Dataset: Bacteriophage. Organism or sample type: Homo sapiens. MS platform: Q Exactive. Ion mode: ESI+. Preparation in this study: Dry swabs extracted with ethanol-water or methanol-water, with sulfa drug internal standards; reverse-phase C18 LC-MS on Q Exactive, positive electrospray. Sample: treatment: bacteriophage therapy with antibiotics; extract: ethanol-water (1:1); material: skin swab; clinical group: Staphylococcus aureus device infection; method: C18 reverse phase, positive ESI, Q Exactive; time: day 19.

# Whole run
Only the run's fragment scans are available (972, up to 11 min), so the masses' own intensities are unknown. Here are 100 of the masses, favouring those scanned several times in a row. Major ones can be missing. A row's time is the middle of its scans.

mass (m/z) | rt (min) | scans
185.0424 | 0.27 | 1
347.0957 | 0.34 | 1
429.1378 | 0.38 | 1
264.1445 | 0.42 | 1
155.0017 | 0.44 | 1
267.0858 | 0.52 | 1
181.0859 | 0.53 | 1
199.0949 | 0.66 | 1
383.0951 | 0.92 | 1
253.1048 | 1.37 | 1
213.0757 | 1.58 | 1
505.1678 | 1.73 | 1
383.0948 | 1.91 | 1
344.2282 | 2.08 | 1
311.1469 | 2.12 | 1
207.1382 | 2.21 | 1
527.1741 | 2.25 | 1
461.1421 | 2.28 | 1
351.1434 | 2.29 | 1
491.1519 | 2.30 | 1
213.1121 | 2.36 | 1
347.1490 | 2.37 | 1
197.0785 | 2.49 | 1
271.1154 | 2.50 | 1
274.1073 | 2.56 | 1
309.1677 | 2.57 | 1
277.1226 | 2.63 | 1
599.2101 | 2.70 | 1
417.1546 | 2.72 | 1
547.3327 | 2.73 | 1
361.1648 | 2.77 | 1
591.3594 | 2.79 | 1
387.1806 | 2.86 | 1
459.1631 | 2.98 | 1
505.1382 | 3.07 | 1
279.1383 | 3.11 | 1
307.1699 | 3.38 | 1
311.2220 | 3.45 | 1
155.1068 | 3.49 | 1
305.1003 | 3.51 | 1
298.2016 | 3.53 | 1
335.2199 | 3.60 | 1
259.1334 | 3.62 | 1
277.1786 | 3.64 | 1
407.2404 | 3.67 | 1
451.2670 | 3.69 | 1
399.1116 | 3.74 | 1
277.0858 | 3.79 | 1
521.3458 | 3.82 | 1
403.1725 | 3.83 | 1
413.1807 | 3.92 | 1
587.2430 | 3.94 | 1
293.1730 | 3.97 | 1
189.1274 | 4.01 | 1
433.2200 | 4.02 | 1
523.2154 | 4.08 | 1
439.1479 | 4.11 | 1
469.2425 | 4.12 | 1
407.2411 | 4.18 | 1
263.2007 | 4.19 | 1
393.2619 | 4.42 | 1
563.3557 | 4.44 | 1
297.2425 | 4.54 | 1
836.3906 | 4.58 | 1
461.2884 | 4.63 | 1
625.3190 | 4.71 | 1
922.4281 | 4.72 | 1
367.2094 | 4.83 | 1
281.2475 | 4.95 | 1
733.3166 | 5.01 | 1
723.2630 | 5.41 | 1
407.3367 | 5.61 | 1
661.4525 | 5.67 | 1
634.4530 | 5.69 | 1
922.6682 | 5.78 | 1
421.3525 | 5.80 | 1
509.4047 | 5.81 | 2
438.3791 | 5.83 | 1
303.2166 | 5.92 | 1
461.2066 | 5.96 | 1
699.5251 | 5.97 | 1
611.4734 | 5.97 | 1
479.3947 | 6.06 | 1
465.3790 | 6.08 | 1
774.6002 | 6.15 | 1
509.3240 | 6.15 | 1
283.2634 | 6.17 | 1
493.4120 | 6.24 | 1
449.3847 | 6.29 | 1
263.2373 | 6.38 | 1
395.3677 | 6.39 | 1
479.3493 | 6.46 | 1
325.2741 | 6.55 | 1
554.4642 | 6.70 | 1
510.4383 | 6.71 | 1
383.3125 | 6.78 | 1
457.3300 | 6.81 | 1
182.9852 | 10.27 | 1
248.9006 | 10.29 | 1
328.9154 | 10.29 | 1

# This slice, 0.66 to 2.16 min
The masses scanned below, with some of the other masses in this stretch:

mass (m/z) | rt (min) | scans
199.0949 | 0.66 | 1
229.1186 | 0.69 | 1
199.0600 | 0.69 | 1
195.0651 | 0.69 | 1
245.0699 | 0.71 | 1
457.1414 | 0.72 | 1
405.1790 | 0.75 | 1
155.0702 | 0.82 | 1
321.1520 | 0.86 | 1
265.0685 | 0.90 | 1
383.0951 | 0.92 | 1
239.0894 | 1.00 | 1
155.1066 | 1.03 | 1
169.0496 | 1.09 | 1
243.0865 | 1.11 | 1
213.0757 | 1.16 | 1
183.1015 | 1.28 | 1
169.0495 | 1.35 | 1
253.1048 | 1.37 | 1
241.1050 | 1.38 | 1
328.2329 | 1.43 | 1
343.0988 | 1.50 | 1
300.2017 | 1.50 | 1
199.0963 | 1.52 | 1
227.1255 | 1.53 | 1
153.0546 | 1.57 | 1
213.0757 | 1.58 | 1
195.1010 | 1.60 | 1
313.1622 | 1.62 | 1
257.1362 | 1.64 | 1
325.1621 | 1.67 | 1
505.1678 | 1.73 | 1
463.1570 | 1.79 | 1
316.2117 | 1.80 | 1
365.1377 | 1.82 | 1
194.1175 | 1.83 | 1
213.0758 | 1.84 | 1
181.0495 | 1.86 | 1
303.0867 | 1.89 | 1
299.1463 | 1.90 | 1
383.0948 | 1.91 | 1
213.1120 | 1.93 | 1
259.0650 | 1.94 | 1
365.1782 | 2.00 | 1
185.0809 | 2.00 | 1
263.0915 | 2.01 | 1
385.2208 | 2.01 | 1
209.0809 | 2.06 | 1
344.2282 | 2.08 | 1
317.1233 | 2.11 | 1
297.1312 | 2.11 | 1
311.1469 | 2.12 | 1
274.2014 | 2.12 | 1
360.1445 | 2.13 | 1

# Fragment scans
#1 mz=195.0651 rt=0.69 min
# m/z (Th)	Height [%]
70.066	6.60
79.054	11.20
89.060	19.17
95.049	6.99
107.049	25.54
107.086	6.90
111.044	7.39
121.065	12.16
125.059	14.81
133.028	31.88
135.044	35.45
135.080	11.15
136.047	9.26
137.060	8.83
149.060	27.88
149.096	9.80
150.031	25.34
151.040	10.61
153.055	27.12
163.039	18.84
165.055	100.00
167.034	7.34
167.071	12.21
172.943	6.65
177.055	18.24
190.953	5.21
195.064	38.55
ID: C10H11O4+; most likely C10H10O4 as [M+H]+. No structure assigned.
Fragment ions: m/z 79.054 C6H7+; m/z 95.049 C6H7O+; m/z 107.049 C7H7O+; m/z 107.086 C8H11+; m/z 111.044 C6H7O2+; m/z 121.065 C8H9O+; m/z 125.059 C7H9O2+; m/z 133.028 C8H5O2+; m/z 135.044 C8H7O2+; m/z 137.060 C8H9O2+; m/z 149.060 C9H9O2+; m/z 150.031 C8H6O3+•; m/z 151.040 C8H7O3+; m/z 153.055 C8H9O3+; m/z 163.039 C9H7O3+; m/z 165.055 C9H9O3+; m/z 167.034 C8H7O4+; m/z 167.071 C9H11O3+; m/z 177.055 C10H9O3+; m/z 195.064 C10H11O4+ precursor

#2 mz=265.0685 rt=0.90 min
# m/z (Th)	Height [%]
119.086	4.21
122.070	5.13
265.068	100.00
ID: C11H14NaO6+; most likely C11H14O6 as [M+Na]+. No structure assigned. Class: Organooxygen compounds. Another ion of the same compound would help confirm this.
Fragment ions: m/z 119.086 C9H11+; m/z 265.068 C11H14NaO6+ precursor

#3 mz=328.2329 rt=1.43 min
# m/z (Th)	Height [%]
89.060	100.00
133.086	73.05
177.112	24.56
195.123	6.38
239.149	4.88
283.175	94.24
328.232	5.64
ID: Tentatively CCOCCOCCOCCOCCOCCOCCO (C14H30O7, [M+NH4]+).
Possible structures for C14H30O7 [M+NH4]+ (probability): CCOCCOCCOCCOCCOCCOCCO (0.63); none of these (0.37)
Fragment ions: m/z 89.060 C4H9O2+; m/z 133.086 C6H13O3+; m/z 177.112 C8H17O4+; m/z 195.123 C8H19O5+; m/z 239.149 C10H23O6+; m/z 283.175 C12H27O7+; m/z 328.232 C14H34NO7+ precursor

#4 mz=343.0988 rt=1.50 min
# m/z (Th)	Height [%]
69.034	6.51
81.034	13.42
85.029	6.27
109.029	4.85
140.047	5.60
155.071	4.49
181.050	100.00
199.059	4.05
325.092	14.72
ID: By mass alone: 85.029 C4H5O2+, 81.034 C5H5O+, 69.034 C4H5O+.

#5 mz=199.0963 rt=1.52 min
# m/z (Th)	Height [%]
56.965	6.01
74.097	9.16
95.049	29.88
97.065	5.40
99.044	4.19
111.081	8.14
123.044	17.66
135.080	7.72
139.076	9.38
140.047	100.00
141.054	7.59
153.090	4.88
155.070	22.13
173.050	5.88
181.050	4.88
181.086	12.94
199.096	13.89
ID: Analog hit: a known compound | COc1cc(O)c(C(C)=O)cc1OC | [M+H]+ | delta +2.0157 | +H2. 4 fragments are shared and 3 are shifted. Ion C10H15O4+, neutral C10H14O4. The link is tentative.
Fragment ions: m/z 95.049 C6H7O+; m/z 97.065 C6H9O+; m/z 123.044 C7H7O2+; m/z 140.047 C7H8O3+•; m/z 141.054 C7H9O3+; m/z 153.090 C9H13O2+; m/z 155.070 C8H11O3+; m/z 181.086 C10H13O3+; m/z 199.096 C10H15O4+ precursor

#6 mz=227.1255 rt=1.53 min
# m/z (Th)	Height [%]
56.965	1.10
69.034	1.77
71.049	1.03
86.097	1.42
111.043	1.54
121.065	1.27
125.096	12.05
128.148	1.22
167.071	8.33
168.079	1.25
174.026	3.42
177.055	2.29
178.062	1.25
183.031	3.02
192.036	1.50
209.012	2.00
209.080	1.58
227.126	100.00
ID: By mass alone: 167.071 C9H11O3+, 86.097 C5H12N+, 71.049 C4H7O+.

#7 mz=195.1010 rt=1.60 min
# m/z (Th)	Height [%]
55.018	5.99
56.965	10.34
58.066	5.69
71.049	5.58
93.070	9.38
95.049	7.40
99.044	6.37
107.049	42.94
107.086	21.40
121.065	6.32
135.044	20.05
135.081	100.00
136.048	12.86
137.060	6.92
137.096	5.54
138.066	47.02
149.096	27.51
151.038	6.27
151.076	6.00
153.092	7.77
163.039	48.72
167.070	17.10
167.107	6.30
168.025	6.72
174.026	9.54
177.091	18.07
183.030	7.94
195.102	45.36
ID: C11H15O3+; most likely C11H14O3 as [M+H]+. No structure assigned.
Fragment ions: m/z 55.018 C3H3O+; m/z 71.049 C4H7O+; m/z 93.070 C7H9+; m/z 95.049 C6H7O+; m/z 99.044 C5H7O2+; m/z 107.049 C7H7O+; m/z 107.086 C8H11+; m/z 121.065 C8H9O+; m/z 135.044 C8H7O2+; m/z 135.081 C9H11O+; m/z 137.060 C8H9O2+; m/z 137.096 C9H13O+; m/z 149.096 C10H13O+; m/z 151.038 C8H7O3+; m/z 151.076 C9H11O2+; m/z 153.092 C9H13O2+; m/z 167.070 C9H11O3+; m/z 167.107 C10H15O2+; m/z 177.091 C11H13O2+; m/z 195.102 C11H15O3+ precursor

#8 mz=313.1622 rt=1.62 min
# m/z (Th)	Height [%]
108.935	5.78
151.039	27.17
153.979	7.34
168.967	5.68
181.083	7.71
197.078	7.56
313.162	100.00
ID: Best ion formula, uncertain: C14H26NaO6+.
Possible structures for C14H26O6 [M+Na]+ (probability): dipentyl 2,3-dihydroxybutanedioate, CCCCCOC(=O)C(O)C(O)C(=O)OCCCCC (0.12); 6-O-(1,1-dihydroxyhexyl) 1-O-ethyl hexanedioate, CCCCCC(O)(O)OC(=O)CCCCC(=O)OCC (0.04); ethyl 6-(1-butoxyethylperoxy)-6-oxohexanoate, CCCCOC(C)OOC(=O)CCCCC(=O)OCC (0.03); none of these (0.81)
Fragment ions: m/z 151.039 C8H7O3+; m/z 181.083 C8H14NaO3+; m/z 197.078 C8H14NaO4+; m/z 313.162 C14H26NaO6+ precursor

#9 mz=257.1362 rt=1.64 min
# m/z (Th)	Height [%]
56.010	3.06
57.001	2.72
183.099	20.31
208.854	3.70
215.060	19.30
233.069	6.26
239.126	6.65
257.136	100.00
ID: Composition C11H22NaO5+; not identified further. This scan alone may not settle the call.

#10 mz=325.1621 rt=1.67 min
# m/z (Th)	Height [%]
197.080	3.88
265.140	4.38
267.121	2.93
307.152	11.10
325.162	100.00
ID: Best ion formula, uncertain: C15H26NaO6+.
Possible structures for C15H26O6 [M+Na]+ (probability): CC(=O)CC1OCC(CC2OC2C(C)C(C)O)C(O)C1O (0.13); none of these (0.87)
Fragment ions: m/z 197.080 C10H13O4+; m/z 267.121 C12H20NaO5+; m/z 307.152 C15H24NaO5+; m/z 325.162 C15H26NaO6+ precursor

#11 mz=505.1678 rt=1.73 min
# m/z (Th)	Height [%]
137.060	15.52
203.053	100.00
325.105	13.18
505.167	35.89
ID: C23H30O11, [M+Na]+: Hovetrichoside A or an isomer (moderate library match). COc1cc(C(CO)C(OC2OC(CO)C(O)C(O)C2O)c2ccc(O)c(OC)c2)ccc1O.
Fragment ions: m/z 137.060 C8H9O2+; m/z 203.053 C6H12NaO6+; m/z 325.105 C17H18NaO5+; m/z 505.167 C23H30NaO11+ precursor

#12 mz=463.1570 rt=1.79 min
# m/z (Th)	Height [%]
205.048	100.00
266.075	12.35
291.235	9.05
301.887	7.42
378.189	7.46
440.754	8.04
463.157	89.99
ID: Best ion formula, uncertain: C21H28NaO10+. This scan alone may not settle the call.
Fragment ions: m/z 205.048 C9H10NaO4+; m/z 463.157 C21H28NaO10+ precursor

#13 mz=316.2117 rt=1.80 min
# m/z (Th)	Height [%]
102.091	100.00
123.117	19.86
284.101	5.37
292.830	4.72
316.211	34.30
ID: Best ion formula, uncertain: C16H30NO5+.
Fragment ions: m/z 102.091 C5H12NO+; m/z 123.117 C9H15+; m/z 316.211 C16H30NO5+ precursor

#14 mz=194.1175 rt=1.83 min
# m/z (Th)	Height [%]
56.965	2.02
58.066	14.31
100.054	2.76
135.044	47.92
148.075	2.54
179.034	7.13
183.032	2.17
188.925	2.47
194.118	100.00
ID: C11H16NO2+; most likely C11H16NO2 as [M]+. No structure assigned.
Possible structures for C11H16NO2 [M]+ (probability): (4-carboxyphenyl)methyl-trimethylazanium, C[N+](C)(C)Cc1ccc(C(=O)O)cc1 (0.50); (3-carboxyphenyl)methyl-trimethylazanium, C[N+](C)(C)Cc1cccc(C(=O)O)c1 (0.06); none of these (0.44)
Fragment ions: m/z 58.066 C3H8N+; m/z 135.044 C8H7O2+; m/z 194.118 C11H16NO2+ precursor

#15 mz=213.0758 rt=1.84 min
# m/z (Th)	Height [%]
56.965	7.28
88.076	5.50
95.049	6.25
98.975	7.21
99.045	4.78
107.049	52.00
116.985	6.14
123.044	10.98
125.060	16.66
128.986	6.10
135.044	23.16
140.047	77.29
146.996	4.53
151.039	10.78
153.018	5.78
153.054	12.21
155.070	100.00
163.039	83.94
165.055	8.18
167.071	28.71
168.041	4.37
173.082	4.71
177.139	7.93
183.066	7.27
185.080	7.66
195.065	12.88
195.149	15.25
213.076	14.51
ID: Likely Danielone, COc1cc(C(=O)CO)cc(OC)c1O (C10H12O5, [M+H]+).
Possible structures for C10H12O5 [M+H]+ (probability): Danielone, COc1cc(C(=O)CO)cc(OC)c1O (0.73); none of these (0.27)
Fragment ions: m/z 95.049 C6H7O+; m/z 99.045 C5H7O2+; m/z 107.049 C7H7O+; m/z 123.044 C7H7O2+; m/z 125.060 C7H9O2+; m/z 135.044 C8H7O2+ methylenedioxybenzyl or methoxybenzoyl; m/z 140.047 C7H8O3+•; m/z 151.039 C8H7O3+; m/z 153.018 C7H5O4+; m/z 153.054 C8H9O3+ (*c1cc(OC)c(O)c(OC)c1); m/z 155.070 C8H11O3+ (*c1cc(OC)c(O)c(OC)c1); m/z 163.039 C9H7O3+; m/z 165.055 C9H9O3+; m/z 167.071 C9H11O3+; m/z 183.066 C9H11O4+; m/z 185.080 C9H13O4+; m/z 195.065 C10H11O4+; m/z 213.076 C10H13O5+ precursor

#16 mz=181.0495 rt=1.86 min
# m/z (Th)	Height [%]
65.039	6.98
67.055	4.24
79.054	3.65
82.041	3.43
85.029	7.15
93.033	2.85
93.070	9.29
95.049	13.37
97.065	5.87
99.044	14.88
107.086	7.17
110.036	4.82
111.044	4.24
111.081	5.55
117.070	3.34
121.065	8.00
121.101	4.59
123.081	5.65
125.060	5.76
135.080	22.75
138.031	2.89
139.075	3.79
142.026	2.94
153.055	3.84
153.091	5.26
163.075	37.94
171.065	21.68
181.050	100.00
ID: Composition C9H9O4+; not identified further.

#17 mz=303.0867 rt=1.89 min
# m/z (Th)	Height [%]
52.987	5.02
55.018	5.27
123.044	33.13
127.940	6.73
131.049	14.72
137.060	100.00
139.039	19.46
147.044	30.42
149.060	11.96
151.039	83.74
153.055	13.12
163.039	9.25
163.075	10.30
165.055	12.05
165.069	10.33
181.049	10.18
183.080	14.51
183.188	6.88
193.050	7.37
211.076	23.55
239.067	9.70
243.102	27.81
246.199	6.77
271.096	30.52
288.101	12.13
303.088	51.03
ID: Likely Hematoxylin, Oc1cc2c(cc1O)C1c3ccc(O)c(O)c3OCC1(O)C2 (C16H14O6, [M+H]+).
Possible structures for C16H14O6 [M+H]+ (probability): Hematoxylin, Oc1cc2c(cc1O)C1c3ccc(O)c(O)c3OCC1(O)C2 (0.78); Peltogynan-4-alpha-ol, Oc1ccc2c(c1)OC1c3cc(O)c(O)cc3COC1C2O (0.08); none of these (0.14)
Fragment ions: m/z 55.018 C3H3O+; m/z 123.044 C7H7O2+; m/z 131.049 C9H7O+; m/z 137.060 C8H9O2+; m/z 139.039 C7H7O3+; m/z 147.044 C9H7O2+; m/z 149.060 C9H9O2+; m/z 151.039 C8H7O3+; m/z 153.055 C8H9O3+; m/z 163.039 C9H7O3+; m/z 163.075 C10H11O2+; m/z 165.055 C9H9O3+; m/z 165.069 C13H9+; m/z 183.080 C13H11O+; m/z 193.050 C10H9O4+; m/z 211.076 C14H11O2+; m/z 303.088 C16H15O6+ precursor

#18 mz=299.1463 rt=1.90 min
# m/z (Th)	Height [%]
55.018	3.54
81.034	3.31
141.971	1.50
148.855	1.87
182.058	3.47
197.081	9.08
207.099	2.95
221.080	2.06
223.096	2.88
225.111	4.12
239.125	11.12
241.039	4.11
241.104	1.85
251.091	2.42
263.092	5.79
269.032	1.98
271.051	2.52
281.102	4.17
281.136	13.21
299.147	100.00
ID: Best ion formula, uncertain: C13H24NaO6+.
Fragment ions: m/z 55.018 C3H3O+; m/z 81.034 C5H5O+; m/z 197.081 C10H13O4+; m/z 207.099 C10H16NaO3+; m/z 225.111 C10H18NaO4+; m/z 239.125 C11H20NaO4+; m/z 281.136 C13H22NaO5+; m/z 299.147 C13H24NaO6+ precursor

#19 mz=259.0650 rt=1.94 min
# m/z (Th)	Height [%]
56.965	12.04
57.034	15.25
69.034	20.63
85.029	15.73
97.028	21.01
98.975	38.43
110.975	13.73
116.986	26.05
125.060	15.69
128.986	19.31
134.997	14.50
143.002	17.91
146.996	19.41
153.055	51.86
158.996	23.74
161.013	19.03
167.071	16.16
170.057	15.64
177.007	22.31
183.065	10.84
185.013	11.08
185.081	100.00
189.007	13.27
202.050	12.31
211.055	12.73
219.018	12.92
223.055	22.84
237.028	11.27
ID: By mass alone: 167.071 C9H11O3+, 153.055 C8H9O3+, 125.060 C7H9O2+, 97.028 C5H5O2+, 85.029 C4H5O2+, 69.034 C4H5O+, 57.034 C3H5O+.

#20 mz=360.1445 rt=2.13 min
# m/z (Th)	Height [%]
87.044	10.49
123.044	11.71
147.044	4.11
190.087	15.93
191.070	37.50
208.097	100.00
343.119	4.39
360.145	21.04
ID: Composition C19H22NO6+; not identified further.
Fragment ions: m/z 87.044 C4H7O2+; m/z 123.044 C7H7O2+; m/z 147.044 C9H7O2+; m/z 190.087 C11H12NO2+; m/z 191.070 C11H11O3+; m/z 208.097 C11H14NO3+; m/z 343.119 C19H19O6+; m/z 360.145 C19H22NO6+ precursor

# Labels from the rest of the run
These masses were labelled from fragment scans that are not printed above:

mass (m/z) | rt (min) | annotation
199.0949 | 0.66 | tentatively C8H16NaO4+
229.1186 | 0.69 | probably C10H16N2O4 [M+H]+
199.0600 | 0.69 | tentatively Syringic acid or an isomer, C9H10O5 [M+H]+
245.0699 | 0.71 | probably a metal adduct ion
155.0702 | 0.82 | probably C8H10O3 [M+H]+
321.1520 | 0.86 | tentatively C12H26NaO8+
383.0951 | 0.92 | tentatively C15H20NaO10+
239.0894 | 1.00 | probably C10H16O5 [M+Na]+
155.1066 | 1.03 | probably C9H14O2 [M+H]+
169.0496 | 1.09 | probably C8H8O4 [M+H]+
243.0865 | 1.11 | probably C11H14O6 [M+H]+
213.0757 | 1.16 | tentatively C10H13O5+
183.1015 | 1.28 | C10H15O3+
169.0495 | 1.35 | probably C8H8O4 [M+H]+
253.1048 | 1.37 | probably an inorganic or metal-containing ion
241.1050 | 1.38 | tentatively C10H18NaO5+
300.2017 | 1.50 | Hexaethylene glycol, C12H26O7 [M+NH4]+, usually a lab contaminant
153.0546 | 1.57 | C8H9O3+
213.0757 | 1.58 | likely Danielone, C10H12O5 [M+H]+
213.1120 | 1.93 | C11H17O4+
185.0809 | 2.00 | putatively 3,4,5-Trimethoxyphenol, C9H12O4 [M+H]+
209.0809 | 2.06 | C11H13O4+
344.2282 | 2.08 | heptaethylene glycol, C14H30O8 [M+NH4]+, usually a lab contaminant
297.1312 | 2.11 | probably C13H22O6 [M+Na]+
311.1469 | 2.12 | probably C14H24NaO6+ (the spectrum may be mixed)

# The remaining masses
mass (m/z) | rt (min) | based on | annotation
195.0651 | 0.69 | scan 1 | probably C10H10O4 [M+H]+
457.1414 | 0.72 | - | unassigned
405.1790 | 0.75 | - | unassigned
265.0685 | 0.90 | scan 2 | probably C11H14O6 [M+Na]+
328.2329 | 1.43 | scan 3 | tentatively CCOCCOCCOCCOCCOCCOCCO, C14H30O7 [M+NH4]+, usually a lab contaminant
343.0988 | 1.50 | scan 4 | unassigned
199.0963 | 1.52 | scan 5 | probably C10H14O4 [M+H]+
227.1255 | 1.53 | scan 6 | unassigned
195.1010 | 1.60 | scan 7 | probably C11H14O3 [M+H]+
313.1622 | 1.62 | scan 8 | tentatively C14H26NaO6+
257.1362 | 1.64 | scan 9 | probably C11H22NaO5+
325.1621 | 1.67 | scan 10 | tentatively C15H26NaO6+
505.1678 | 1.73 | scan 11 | tentatively Hovetrichoside A or an isomer, C23H30O11 [M+Na]+
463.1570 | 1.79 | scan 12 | tentatively C21H28NaO10+
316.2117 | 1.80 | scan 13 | tentatively C16H30NO5+
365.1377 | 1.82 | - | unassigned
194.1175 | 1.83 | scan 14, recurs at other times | probably C11H16NO2 [M]+ (perhaps background, or a peak's tail)
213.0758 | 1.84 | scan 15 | likely Danielone, C10H12O5 [M+H]+
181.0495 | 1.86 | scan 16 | probably C9H9O4+
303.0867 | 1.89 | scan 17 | likely Hematoxylin, C16H14O6 [M+H]+
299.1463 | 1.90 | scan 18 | tentatively C13H24NaO6+
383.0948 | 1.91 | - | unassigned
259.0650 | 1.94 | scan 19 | unassigned
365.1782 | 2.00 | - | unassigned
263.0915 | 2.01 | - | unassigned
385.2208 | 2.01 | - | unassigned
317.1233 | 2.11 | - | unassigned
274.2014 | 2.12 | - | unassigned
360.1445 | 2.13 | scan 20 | C19H22NO6+